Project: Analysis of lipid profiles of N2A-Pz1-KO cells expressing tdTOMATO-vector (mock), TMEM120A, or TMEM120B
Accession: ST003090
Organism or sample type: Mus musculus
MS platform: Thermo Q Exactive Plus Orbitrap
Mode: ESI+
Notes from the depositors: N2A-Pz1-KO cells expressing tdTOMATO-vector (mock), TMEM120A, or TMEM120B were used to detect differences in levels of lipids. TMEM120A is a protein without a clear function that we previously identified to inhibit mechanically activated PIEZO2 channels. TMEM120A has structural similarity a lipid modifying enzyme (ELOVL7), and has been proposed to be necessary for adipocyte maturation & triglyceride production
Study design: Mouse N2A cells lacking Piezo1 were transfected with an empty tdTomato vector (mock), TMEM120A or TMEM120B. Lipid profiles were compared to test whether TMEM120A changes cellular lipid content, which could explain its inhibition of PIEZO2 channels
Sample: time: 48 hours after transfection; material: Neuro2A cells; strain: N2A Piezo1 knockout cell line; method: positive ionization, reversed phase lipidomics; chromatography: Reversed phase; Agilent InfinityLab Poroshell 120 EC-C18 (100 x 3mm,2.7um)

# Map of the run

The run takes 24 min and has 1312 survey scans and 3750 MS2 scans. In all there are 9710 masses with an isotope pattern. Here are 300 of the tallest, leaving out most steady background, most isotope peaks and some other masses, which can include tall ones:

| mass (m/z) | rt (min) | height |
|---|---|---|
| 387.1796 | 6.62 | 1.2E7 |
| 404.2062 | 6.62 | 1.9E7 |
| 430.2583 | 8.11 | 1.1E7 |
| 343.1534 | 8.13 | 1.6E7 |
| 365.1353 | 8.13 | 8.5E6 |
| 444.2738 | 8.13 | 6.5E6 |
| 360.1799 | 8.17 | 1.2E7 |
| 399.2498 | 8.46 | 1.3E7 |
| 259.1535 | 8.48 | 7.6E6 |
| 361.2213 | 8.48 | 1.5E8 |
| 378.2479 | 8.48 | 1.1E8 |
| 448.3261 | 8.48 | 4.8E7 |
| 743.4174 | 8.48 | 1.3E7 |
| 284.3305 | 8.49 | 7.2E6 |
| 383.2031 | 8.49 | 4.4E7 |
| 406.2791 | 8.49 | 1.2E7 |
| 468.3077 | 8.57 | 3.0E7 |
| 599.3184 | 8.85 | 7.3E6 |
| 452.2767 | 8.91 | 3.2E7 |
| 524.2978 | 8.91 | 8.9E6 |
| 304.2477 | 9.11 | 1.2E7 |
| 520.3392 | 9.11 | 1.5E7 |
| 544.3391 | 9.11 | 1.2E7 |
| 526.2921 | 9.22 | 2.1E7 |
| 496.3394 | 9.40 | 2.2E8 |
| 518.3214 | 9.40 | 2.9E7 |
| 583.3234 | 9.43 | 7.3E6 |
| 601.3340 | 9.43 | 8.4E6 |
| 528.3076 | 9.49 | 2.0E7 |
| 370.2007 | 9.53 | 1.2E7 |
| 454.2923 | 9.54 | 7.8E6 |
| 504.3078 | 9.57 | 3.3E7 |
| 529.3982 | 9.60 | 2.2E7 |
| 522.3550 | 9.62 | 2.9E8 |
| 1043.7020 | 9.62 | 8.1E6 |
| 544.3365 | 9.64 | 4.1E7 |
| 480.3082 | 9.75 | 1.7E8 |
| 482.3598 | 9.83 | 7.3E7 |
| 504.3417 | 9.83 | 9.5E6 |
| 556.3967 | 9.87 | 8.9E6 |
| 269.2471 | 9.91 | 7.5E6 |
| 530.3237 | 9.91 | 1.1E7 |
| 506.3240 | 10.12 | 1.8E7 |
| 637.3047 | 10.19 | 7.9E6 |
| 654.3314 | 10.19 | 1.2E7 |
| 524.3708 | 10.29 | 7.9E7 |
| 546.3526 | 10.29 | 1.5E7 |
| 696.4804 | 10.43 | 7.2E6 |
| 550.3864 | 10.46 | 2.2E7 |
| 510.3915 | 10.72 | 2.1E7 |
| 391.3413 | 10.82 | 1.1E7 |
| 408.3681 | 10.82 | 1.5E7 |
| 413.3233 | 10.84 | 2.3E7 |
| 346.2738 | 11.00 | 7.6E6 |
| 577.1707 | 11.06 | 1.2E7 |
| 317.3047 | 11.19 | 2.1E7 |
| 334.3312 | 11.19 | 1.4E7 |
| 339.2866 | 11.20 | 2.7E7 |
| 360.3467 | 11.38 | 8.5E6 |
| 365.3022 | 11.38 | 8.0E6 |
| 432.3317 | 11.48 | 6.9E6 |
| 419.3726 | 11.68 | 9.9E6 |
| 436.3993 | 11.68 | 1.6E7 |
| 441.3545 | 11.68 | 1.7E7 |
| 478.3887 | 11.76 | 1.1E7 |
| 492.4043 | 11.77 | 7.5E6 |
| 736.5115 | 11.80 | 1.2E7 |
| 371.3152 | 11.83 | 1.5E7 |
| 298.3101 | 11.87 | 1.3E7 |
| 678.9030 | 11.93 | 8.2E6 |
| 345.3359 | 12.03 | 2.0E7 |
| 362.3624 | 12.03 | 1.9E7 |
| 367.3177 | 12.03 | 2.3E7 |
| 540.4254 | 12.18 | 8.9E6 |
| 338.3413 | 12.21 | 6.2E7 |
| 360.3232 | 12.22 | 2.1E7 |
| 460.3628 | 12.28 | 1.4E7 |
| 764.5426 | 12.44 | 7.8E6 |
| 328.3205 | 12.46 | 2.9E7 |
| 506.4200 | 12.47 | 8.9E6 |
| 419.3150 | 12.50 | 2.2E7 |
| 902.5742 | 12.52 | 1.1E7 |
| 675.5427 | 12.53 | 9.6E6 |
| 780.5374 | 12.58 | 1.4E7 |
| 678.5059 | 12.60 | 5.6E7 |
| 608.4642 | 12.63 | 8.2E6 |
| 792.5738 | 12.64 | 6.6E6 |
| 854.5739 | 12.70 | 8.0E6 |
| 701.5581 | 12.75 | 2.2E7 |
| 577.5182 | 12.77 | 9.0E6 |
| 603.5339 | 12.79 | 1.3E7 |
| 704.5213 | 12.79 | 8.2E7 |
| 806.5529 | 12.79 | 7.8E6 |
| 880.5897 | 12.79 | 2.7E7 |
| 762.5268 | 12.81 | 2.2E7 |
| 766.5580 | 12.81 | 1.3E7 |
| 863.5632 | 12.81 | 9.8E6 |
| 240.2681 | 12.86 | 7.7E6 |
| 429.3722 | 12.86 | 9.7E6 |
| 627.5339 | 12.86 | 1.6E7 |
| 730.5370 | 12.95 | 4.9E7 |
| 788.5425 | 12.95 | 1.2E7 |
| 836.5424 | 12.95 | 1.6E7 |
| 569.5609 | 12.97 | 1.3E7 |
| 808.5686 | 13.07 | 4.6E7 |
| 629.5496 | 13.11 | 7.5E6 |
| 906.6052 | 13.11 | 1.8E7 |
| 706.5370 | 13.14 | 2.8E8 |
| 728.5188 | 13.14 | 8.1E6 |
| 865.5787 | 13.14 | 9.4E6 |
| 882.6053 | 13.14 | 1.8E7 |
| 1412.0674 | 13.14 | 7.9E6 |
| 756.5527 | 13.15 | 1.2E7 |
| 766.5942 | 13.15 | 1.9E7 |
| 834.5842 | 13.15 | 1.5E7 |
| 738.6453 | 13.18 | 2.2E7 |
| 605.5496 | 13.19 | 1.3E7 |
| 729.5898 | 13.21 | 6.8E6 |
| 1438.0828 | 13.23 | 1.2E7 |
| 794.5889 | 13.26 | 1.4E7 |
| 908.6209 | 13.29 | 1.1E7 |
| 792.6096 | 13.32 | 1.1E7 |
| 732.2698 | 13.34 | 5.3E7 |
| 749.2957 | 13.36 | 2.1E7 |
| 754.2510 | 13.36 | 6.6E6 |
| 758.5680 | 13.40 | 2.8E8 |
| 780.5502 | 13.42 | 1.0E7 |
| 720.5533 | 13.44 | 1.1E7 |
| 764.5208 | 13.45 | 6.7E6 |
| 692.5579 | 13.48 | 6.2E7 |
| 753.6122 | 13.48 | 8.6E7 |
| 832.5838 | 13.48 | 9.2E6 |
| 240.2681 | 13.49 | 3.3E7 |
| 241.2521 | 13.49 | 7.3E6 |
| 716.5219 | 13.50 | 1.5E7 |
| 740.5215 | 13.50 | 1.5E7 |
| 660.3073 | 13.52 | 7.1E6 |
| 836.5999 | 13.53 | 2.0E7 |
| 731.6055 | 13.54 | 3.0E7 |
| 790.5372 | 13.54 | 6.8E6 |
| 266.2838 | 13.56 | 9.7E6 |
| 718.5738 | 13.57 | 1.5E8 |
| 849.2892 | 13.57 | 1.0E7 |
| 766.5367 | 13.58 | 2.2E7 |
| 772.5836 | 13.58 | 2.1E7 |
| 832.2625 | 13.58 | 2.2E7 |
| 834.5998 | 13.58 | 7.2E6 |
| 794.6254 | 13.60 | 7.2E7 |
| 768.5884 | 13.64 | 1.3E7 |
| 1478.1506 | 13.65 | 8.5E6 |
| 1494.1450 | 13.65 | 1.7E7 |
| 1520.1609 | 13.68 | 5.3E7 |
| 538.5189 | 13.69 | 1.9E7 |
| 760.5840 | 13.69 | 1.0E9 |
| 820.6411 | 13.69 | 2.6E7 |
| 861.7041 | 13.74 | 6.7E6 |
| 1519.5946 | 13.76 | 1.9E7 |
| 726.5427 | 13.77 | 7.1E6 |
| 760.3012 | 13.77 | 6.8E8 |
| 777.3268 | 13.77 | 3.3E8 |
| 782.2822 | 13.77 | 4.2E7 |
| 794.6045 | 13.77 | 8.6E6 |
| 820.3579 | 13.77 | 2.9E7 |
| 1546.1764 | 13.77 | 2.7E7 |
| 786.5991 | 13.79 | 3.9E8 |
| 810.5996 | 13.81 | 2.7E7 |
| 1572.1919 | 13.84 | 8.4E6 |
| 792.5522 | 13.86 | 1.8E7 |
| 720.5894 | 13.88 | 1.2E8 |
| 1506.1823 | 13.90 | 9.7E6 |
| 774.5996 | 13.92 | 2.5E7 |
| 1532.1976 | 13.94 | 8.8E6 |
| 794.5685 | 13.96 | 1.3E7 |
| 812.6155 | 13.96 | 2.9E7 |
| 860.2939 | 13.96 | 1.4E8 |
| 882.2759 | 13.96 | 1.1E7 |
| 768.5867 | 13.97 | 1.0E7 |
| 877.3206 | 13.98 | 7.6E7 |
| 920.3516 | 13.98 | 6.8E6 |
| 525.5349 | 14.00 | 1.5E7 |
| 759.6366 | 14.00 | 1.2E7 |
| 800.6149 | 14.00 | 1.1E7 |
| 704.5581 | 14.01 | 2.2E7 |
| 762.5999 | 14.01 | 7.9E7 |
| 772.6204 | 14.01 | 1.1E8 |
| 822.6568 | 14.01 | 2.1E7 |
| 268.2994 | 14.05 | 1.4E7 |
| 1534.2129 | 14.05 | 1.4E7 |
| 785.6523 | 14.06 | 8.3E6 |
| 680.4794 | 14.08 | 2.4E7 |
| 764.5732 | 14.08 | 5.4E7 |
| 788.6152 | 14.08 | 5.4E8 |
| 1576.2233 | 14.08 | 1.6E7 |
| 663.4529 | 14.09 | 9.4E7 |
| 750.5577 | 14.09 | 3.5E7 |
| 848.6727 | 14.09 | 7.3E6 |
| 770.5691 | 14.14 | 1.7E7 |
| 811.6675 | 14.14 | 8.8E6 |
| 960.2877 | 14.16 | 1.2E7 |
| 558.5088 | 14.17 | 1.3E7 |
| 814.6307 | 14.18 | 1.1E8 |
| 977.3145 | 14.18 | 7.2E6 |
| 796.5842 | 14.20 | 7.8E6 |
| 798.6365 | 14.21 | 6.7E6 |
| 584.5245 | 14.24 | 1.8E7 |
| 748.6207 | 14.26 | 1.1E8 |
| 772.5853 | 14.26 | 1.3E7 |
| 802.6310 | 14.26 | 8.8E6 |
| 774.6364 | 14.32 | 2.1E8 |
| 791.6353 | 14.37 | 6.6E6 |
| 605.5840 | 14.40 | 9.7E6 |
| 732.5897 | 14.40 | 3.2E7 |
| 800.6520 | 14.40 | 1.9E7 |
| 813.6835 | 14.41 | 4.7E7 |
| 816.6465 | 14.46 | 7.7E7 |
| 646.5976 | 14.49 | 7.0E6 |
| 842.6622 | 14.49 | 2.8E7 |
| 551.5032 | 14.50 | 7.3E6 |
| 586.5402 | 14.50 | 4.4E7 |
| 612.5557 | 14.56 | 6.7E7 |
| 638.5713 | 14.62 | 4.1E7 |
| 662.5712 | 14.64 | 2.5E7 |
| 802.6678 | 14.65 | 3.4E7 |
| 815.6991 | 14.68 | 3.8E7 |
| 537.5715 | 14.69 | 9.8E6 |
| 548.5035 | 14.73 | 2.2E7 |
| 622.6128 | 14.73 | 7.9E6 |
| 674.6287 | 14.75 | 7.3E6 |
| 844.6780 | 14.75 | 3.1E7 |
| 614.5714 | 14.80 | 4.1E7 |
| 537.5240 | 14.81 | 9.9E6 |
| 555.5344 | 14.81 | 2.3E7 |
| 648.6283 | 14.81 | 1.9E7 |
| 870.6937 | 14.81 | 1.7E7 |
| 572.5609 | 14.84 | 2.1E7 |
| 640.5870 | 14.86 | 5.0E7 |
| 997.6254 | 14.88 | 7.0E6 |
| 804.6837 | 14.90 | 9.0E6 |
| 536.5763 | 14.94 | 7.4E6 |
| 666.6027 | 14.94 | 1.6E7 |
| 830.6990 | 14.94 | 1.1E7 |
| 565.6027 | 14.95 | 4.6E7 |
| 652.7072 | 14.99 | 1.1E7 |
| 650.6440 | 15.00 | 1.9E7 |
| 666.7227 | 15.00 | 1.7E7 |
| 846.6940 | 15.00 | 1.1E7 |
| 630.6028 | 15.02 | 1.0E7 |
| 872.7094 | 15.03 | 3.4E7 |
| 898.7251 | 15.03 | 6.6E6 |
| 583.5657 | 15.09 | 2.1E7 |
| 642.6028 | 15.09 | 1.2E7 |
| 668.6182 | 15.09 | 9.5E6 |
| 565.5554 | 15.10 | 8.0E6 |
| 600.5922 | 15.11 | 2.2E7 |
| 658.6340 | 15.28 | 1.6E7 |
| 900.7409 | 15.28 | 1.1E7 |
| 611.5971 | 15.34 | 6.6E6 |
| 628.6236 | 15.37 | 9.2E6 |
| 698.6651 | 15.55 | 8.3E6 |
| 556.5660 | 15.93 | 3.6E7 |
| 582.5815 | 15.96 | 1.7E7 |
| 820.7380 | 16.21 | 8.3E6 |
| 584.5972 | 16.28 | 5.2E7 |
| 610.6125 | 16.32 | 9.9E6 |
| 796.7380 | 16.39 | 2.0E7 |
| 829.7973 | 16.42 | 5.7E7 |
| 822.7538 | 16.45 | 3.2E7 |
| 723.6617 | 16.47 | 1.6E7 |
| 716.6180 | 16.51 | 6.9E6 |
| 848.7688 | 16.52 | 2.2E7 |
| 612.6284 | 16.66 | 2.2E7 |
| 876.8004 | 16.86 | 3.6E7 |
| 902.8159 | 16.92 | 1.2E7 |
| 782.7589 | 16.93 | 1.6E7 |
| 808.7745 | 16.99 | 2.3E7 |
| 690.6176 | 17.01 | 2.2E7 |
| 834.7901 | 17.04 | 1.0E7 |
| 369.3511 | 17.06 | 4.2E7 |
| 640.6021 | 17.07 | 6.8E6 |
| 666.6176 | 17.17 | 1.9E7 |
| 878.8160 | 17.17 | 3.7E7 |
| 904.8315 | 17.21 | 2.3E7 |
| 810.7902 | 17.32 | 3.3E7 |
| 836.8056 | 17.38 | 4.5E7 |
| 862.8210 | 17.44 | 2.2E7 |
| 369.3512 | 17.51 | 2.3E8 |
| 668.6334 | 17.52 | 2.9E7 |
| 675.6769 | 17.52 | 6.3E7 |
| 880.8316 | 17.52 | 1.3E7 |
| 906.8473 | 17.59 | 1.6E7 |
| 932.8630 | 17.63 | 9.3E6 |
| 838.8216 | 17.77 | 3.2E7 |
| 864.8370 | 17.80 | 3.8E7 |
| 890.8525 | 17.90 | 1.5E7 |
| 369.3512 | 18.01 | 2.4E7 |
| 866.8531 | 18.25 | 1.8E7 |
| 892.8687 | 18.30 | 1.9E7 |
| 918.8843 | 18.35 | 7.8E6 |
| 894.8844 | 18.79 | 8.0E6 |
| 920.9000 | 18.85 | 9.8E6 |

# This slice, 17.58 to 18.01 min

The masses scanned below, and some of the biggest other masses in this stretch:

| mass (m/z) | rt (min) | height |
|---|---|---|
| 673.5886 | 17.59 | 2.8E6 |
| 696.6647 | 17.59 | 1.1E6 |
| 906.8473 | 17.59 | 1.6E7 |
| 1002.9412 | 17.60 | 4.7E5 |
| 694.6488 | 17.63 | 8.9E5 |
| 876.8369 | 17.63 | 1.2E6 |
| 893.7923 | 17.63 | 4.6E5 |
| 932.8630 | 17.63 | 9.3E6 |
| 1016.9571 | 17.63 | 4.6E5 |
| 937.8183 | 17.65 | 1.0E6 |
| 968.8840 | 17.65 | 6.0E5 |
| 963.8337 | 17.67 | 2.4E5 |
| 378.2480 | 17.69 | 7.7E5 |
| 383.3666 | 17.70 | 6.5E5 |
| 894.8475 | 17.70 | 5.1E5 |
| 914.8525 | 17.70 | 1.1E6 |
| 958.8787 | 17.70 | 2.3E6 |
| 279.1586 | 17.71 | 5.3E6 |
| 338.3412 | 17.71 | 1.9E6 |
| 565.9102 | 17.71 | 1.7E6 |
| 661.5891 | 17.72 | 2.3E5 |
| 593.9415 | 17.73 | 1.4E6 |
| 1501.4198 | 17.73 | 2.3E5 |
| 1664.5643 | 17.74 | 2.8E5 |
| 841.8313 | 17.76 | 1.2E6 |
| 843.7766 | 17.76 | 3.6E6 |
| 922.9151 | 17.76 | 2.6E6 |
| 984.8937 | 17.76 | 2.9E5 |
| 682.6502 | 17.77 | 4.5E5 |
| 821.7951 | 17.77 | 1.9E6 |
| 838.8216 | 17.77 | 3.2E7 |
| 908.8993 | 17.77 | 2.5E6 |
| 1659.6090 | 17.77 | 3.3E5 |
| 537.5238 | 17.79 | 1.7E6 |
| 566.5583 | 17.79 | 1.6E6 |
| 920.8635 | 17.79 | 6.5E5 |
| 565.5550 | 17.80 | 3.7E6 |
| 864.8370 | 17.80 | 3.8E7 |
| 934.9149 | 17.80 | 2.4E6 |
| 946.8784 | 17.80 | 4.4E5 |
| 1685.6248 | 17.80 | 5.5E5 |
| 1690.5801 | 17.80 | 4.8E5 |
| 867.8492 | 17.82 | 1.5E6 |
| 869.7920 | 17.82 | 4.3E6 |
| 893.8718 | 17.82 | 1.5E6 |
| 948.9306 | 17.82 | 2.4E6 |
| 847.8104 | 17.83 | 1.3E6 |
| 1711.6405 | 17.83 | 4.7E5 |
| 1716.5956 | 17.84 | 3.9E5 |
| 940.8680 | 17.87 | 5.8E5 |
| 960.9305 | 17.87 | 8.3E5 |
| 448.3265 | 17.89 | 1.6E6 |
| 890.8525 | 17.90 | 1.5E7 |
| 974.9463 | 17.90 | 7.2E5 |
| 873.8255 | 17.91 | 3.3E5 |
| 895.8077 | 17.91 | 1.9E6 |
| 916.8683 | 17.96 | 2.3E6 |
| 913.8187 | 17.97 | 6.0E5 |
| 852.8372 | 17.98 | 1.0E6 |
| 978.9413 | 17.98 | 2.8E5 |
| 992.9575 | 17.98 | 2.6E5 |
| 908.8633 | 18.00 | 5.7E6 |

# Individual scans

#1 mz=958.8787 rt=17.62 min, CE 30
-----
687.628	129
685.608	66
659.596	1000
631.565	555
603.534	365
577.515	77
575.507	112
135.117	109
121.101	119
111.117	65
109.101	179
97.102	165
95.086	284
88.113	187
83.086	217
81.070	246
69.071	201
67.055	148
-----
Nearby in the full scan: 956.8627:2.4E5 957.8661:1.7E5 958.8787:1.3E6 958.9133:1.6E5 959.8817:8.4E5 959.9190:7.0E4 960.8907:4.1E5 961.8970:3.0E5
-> Ion formula C61H116NO6+; adduct and structure open.

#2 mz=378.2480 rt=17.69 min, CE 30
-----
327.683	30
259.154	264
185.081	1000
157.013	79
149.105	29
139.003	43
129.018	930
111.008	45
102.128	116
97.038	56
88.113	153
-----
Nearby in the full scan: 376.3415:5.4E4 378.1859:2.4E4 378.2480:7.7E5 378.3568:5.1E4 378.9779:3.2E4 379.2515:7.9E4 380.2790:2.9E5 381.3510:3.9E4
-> [M+NH4]+ of C18H32O7; probably Tributyl citrate, CCCCOC(=O)CC(O)(CC(=O)OCCCC)C(=O)OCCCC or a near isomer.
Peak assignments:
111.008: C5H3O3+
129.018: C5H5O4+
157.013: C6H5O5+
185.081: C9H13O4+
Candidates for C18H32O7 [M+NH4]+, with the chance of each:
0.40 Tributyl citrate, CCCCOC(=O)CC(O)(CC(=O)OCCCC)C(=O)OCCCC
0.04 tris(2-methylpropyl) 2-hydroxypropane-1,2,3-tricarboxylate, CC(C)COC(=O)CC(O)(CC(=O)OCC(C)C)C(=O)OCC(C)C
0.56 none of these

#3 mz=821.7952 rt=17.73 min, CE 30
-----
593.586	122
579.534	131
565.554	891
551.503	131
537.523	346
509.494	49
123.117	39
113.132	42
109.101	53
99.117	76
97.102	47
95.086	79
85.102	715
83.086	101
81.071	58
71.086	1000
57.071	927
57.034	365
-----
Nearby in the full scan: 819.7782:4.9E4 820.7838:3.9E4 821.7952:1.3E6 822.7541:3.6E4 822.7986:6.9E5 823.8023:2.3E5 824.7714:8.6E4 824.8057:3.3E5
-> Best ion formula, uncertain: C53H105O5+.
Peak assignments:
57.034: C3H5O+
57.071: C4H9+
71.086: C5H11+
81.071: C6H9+
83.086: C6H11+
85.102: C6H13+
95.086: C7H11+
97.102: C7H13+
99.117: C7H15+
109.101: C8H13+
113.132: C8H17+
509.494: C33H65O3+
551.503: C35H67O4+
579.534: C37H71O4+

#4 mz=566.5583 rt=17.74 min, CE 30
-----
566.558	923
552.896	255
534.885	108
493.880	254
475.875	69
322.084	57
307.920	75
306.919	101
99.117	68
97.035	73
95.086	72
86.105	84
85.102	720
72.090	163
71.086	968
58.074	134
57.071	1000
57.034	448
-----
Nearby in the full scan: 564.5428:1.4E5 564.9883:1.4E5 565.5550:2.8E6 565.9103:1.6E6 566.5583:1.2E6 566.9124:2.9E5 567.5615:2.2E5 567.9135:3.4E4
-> By mass alone: 99.117 C7H15+, 95.086 C7H11+, 85.102 C6H13+.

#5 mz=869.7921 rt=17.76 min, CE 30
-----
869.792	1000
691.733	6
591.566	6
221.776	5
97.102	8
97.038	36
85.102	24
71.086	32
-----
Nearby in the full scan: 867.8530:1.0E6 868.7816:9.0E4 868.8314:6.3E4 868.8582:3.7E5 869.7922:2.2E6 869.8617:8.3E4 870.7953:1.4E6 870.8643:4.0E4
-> Best ion formula, uncertain: C55H106NaO5+. This ion alone may not settle the call.
Peak assignments:
71.086: C5H11+
85.102: C6H13+
97.102: C7H13+
691.733: C47H95O2+
869.792: precursor

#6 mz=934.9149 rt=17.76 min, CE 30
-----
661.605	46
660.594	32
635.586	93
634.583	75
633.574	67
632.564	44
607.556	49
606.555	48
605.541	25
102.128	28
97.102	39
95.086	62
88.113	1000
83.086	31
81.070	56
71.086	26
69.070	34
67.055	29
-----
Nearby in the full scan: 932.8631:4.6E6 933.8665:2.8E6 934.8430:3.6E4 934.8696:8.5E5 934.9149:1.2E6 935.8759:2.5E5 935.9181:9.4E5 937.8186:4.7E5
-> By mass alone: 95.086 C7H11+, 88.113 C5H14N+, 81.070 C6H9+.

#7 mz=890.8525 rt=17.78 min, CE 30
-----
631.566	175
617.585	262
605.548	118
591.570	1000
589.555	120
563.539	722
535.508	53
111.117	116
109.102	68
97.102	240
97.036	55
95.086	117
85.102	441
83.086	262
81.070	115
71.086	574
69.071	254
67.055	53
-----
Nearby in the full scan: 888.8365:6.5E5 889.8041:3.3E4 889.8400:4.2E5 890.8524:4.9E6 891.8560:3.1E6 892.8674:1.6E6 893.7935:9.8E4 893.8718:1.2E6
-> Ion formula C57H112NO5+; adduct and structure open.

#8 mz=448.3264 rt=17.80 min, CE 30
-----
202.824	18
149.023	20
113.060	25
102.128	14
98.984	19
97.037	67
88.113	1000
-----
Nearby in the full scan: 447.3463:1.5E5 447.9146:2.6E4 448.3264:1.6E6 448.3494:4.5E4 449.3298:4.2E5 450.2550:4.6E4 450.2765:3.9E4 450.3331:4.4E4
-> Level 4: C23H46NO7+.

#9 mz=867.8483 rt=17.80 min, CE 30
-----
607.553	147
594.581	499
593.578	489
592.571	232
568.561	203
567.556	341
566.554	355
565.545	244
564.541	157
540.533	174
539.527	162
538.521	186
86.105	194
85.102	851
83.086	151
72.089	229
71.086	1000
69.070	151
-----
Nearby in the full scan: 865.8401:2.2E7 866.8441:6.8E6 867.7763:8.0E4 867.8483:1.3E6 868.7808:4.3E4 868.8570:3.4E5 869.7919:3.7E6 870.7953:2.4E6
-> Best ion formula, uncertain: C54H111N2O5+. This ion alone may not settle the call.

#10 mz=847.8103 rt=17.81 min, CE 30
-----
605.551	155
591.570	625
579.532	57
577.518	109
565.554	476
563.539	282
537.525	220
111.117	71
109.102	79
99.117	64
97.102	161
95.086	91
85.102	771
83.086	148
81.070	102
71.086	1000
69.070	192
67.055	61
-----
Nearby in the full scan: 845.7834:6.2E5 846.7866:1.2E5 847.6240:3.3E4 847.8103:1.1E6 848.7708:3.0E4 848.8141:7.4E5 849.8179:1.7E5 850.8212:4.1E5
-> Appears at about the same time as scan 5, and together they fit one molecule, C55H106O5, as [M+Na]+ there and [M+H]+ here. The ion is then C55H107O5+.
Peak assignments:
67.055: C5H7+
69.070: C5H9+
71.086: C5H11+
81.070: C6H9+
83.086: C6H11+
85.102: C6H13+
95.086: C7H11+
97.102: C7H13+
99.117: C7H15+
109.102: C8H13+
111.117: C8H15+
537.525: C35H69O3+
605.551: C39H73O4+

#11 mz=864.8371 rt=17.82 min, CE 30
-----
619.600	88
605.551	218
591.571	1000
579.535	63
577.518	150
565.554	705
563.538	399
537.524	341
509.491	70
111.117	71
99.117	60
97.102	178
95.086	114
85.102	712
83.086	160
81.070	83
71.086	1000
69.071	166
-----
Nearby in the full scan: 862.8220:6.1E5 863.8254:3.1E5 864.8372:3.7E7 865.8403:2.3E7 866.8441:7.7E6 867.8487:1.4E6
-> Elutes with scan 5, and the two masses fit one molecule, C55H106O5, as [M+Na]+ there and [M+NH4]+ here. So this ion is probably C55H110NO5+.
Peak assignments:
69.071: C5H9+
71.086: C5H11+
81.070: C6H9+
83.086: C6H11+
85.102: C6H13+
95.086: C7H11+
97.102: C7H13+
99.117: C7H15+
111.117: C8H15+
579.535: C37H71O4+
591.571: C39H75O3+

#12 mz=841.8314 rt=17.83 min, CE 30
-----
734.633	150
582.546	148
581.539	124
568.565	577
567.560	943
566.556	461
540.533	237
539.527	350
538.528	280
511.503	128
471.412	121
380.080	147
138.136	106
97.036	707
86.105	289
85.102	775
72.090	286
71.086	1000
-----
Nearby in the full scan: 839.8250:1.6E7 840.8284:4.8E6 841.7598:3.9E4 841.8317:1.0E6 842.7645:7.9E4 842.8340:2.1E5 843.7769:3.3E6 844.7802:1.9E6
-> By mass alone: 85.102 C6H13+, 71.086 C5H11+.

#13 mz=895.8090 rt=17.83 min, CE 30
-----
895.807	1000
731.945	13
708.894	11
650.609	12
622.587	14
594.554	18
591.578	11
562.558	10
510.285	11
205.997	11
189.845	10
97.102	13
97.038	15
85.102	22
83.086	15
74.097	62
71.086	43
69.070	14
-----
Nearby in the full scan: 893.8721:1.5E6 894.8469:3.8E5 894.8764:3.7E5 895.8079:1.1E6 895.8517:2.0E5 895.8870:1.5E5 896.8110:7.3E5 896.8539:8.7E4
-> Elutes with scan 7, and the two masses fit one molecule, C57H108O5, as [M+NH4]+ there and [M+Na]+ here. The ion is then C57H108NaO5+.

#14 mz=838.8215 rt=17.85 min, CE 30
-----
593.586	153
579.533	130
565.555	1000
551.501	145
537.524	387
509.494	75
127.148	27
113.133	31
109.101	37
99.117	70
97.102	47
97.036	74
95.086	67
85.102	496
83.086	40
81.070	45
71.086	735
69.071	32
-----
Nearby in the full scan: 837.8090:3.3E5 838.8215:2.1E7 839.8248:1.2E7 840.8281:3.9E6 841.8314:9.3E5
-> Appears at about the same time as scan 3, and the two masses fit one molecule, C53H104O5, as [M+H]+ there and [M+NH4]+ here. So this ion is probably C53H108NO5+.

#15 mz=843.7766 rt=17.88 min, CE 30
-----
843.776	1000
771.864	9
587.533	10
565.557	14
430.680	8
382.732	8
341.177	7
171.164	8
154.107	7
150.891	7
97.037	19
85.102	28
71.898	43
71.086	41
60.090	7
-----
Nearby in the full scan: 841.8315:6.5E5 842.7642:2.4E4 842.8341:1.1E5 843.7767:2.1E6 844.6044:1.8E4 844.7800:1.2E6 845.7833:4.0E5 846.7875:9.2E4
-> Appears at about the same time as scan 3, and the two masses fit one molecule, C53H104O5, as [M+H]+ there and [M+Na]+ here. So this ion is probably C53H104NaO5+.

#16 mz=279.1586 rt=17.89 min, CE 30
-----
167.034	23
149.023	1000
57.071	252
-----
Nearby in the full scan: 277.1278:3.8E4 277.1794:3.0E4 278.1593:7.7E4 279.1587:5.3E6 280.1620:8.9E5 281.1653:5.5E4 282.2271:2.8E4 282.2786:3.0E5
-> C16H23O4+; most likely C16H22O4 as [M+H]+. No structure assigned. Likely class: Benzene and substituted derivatives.
Peak assignments:
57.071: C4H9+
149.023: C8H5O3+

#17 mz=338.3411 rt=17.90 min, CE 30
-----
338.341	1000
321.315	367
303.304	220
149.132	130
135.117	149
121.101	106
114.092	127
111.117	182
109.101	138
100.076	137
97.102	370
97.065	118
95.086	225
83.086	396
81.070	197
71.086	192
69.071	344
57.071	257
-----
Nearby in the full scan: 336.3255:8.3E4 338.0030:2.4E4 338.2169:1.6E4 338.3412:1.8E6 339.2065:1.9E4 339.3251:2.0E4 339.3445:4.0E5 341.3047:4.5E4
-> Likely the lipid FA 22:1 amide (C22H43NO, [M+H]+).
Peak assignments:
57.071: C4H9+
69.071: C5H9+
71.086: C5H11+
81.070: C6H9+
83.086: C6H11+
95.086: C7H11+
97.065: C6H9O+
97.102: C7H13+
100.076: C5H10NO+
109.101: C8H13+
111.117: C8H15+
114.092: C6H12NO+
121.101: C9H13+
135.117: C10H15+
149.132: C11H17+
338.341: precursor

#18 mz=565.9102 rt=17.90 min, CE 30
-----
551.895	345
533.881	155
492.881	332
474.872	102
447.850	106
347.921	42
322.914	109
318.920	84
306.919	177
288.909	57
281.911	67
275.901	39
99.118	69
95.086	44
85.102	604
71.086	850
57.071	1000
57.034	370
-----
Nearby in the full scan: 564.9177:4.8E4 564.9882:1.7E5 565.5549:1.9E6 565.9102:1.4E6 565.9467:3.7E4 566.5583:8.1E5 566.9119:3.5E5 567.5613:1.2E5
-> Reads as inorganic or metal-containing ion. A better scan would help confirm this. The spectrum may be mixed.

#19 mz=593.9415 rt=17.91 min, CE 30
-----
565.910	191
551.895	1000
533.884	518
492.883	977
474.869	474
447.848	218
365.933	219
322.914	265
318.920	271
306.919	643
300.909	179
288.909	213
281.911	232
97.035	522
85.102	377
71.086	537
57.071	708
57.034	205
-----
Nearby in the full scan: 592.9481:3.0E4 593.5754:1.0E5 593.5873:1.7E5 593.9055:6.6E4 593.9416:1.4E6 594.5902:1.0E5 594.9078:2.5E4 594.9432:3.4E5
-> Reads as inorganic or metal-containing ion.

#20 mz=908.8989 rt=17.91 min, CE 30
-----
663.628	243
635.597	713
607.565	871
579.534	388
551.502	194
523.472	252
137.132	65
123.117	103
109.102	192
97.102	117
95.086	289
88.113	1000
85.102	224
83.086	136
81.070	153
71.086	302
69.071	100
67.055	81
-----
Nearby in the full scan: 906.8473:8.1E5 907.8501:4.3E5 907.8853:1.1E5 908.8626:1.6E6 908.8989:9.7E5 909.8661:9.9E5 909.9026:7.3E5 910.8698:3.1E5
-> By mass alone: 137.132 C10H17+, 123.117 C9H15+, 109.102 C8H13+, 97.102 C7H13+, 95.086 C7H11+, 88.113 C5H14N+, 85.102 C6H13+, 83.086 C6H11+, 81.070 C6H9+, 71.086 C5H11+. The spectrum may be mixed.

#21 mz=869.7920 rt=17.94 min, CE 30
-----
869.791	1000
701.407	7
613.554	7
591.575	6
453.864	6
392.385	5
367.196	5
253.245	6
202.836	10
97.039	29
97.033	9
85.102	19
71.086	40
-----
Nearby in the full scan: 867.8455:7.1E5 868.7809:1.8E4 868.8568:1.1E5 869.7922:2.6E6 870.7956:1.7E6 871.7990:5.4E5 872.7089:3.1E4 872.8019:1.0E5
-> Best ion formula, uncertain: C55H106NaO5+. This ion alone may not settle the call.

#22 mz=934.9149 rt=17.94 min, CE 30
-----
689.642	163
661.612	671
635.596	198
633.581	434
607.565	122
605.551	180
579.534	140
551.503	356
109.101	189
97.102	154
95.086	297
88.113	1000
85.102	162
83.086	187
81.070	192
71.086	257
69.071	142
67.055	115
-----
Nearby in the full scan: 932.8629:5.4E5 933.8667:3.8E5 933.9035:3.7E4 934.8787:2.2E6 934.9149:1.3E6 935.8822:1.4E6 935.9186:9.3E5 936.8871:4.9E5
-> By mass alone: 109.101 C8H13+, 97.102 C7H13+, 95.086 C7H11+, 88.113 C5H14N+, 85.102 C6H13+, 83.086 C6H11+, 81.070 C6H9+. The spectrum may be mixed.

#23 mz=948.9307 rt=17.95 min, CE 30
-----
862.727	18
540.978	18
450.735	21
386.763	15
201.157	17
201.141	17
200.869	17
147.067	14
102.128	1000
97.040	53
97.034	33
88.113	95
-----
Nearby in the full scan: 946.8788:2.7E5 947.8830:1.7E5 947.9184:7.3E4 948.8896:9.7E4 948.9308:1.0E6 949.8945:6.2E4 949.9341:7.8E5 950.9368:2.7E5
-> By mass alone: 102.128 C6H16N+, 88.113 C5H14N+.

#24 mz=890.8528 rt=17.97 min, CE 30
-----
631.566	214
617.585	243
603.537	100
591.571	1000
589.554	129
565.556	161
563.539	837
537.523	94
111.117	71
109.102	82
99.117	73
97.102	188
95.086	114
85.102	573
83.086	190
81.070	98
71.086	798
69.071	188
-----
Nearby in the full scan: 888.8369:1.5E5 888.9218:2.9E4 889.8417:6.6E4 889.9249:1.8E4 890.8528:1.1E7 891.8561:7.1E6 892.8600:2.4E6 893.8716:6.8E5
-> Ion formula C57H112NO5+; adduct and structure open.

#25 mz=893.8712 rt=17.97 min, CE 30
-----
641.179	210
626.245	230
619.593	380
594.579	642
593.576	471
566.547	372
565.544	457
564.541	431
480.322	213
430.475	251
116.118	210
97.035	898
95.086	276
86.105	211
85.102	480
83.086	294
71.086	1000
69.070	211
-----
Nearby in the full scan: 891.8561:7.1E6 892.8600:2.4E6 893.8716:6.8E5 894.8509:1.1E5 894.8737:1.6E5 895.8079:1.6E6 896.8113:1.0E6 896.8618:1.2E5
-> By mass alone: 95.086 C7H11+, 85.102 C6H13+, 83.086 C6H11+, 69.070 C5H9+.

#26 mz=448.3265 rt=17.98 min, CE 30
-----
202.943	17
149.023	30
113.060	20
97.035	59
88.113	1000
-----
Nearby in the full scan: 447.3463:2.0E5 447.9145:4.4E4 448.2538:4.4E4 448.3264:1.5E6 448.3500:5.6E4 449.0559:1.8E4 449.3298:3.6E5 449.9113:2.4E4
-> By mass alone: 88.113 C5H14N+. Ranked ion formulas (unconfirmed): C23H46NO7+ 0.86.

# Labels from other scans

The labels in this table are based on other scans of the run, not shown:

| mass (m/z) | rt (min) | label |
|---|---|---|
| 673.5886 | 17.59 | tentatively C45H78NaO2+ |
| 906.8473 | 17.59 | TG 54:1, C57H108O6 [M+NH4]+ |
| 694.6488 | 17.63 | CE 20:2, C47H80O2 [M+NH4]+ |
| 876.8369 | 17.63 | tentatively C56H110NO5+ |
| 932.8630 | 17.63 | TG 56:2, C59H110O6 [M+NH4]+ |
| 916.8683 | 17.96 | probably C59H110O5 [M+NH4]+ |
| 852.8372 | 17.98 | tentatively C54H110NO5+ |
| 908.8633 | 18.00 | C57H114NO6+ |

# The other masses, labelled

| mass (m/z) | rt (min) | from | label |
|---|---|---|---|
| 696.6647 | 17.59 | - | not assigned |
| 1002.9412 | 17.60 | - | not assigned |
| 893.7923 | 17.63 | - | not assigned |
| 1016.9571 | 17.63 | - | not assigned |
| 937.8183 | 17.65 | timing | probably [M+Na]+ of the molecule that gives 932.8630 (TG 56:2) |
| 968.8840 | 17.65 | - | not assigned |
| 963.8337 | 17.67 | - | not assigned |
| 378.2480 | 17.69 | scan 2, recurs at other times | likely Tributyl citrate or an isomer, C18H32O7 [M+NH4]+, usually a lab contaminant (perhaps background, or a peak's tail) |
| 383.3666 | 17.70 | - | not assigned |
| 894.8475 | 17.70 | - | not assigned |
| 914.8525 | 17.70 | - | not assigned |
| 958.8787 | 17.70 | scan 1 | probably C61H116NO6+ |
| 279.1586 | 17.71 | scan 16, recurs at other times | probably C16H22O4 [M+H]+ (perhaps background, or a peak's tail) |
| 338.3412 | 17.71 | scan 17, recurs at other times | likely FA 22:1 amide, C22H43NO [M+H]+, usually a lab contaminant (perhaps background, or a peak's tail) |
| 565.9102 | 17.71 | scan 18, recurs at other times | probably an inorganic or metal-containing ion (perhaps background, or a peak's tail) |
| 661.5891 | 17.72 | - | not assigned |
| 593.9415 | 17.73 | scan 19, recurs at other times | probably an inorganic or metal-containing ion (perhaps background, or a peak's tail) |
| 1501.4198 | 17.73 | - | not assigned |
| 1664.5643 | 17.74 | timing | probably [2M+Na]+ of the molecule that gives 838.8216 (C53H104O5) |
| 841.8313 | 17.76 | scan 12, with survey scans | probably an isotope peak of 838.8216 |
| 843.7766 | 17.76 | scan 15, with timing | probably [M+Na]+ of the molecule that gives 838.8216 (C53H104O5) |
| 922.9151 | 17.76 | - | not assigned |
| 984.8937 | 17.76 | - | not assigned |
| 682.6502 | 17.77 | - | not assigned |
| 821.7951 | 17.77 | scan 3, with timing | probably [M+H]+ of the molecule that gives 838.8216 (C53H104O5) |
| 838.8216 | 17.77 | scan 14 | probably C53H108NO5+, which with 821.7951, 843.7766, 1664.5643 and 1659.6090 fits [M+NH4]+ of C53H104O5 |
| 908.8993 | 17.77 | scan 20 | not assigned |
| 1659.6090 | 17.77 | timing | probably [2M+NH4]+ of the molecule that gives 838.8216 (C53H104O5) |
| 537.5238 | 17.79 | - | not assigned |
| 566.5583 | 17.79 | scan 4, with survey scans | probably an isotope peak of 565.5550 |
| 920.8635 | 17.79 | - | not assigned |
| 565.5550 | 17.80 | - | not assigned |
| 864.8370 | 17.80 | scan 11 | tentatively C55H110NO5+, which with 847.8104, 869.7920, 1716.5956 and 1711.6405 fits [M+NH4]+ of C55H106O5 |
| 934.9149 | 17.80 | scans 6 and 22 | not assigned |
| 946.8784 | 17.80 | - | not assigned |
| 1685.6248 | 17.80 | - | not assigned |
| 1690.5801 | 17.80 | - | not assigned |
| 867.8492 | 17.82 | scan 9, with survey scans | probably an isotope peak of 864.8370, and not the ion that its scan alone suggests |
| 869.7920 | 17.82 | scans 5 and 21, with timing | probably [M+Na]+ of the molecule that gives 864.8370 (tentatively C55H106O5) |
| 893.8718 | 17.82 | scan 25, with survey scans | probably an isotope peak of 890.8525 |
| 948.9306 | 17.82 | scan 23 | not assigned |
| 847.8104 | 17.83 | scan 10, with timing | probably [M+H]+ of the molecule that gives 864.8370 (tentatively C55H106O5) |
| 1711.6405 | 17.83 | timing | probably [2M+NH4]+ of the molecule that gives 864.8370 (tentatively C55H106O5) |
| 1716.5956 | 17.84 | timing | probably [2M+Na]+ of the molecule that gives 864.8370 (tentatively C55H106O5) |
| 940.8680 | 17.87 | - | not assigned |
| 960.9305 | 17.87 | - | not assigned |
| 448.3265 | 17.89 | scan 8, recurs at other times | C23H46NO7+ (perhaps background, or a peak's tail) |
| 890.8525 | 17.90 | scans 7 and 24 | probably C57H112NO5+, which with 873.8255 and 895.8077 fits [M+NH4]+ of C57H108O5 |
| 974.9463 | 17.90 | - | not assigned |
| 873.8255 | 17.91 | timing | probably [M+H]+ of the molecule that gives 890.8525 (C57H108O5) |
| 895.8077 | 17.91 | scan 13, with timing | probably [M+Na]+ of the molecule that gives 890.8525 (C57H108O5) |
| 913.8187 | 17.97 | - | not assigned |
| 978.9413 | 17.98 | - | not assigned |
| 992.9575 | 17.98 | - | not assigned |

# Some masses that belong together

- At 17.63 min, 2 masses probably come from one molecule, TG 56:2 (C59H110O6): 932.8630 [M+NH4]+ and 937.8183 [M+Na]+.
- At 17.77 min, 5 masses probably come from one molecule, C53H104O5: 838.8216 [M+NH4]+, 821.7951 [M+H]+, 843.7766 [M+Na]+, 1664.5643 [2M+Na]+ and 1659.6090 [2M+NH4]+.
- At 17.80 min, 5 masses probably come from one molecule, C55H106O5: 864.8370 [M+NH4]+, 847.8104 [M+H]+, 869.7920 [M+Na]+, 1716.5956 [2M+Na]+ and 1711.6405 [2M+NH4]+.
- At 17.90 min, 3 masses probably come from one molecule, C57H108O5: 890.8525 [M+NH4]+, 873.8255 [M+H]+ and 895.8077 [M+Na]+.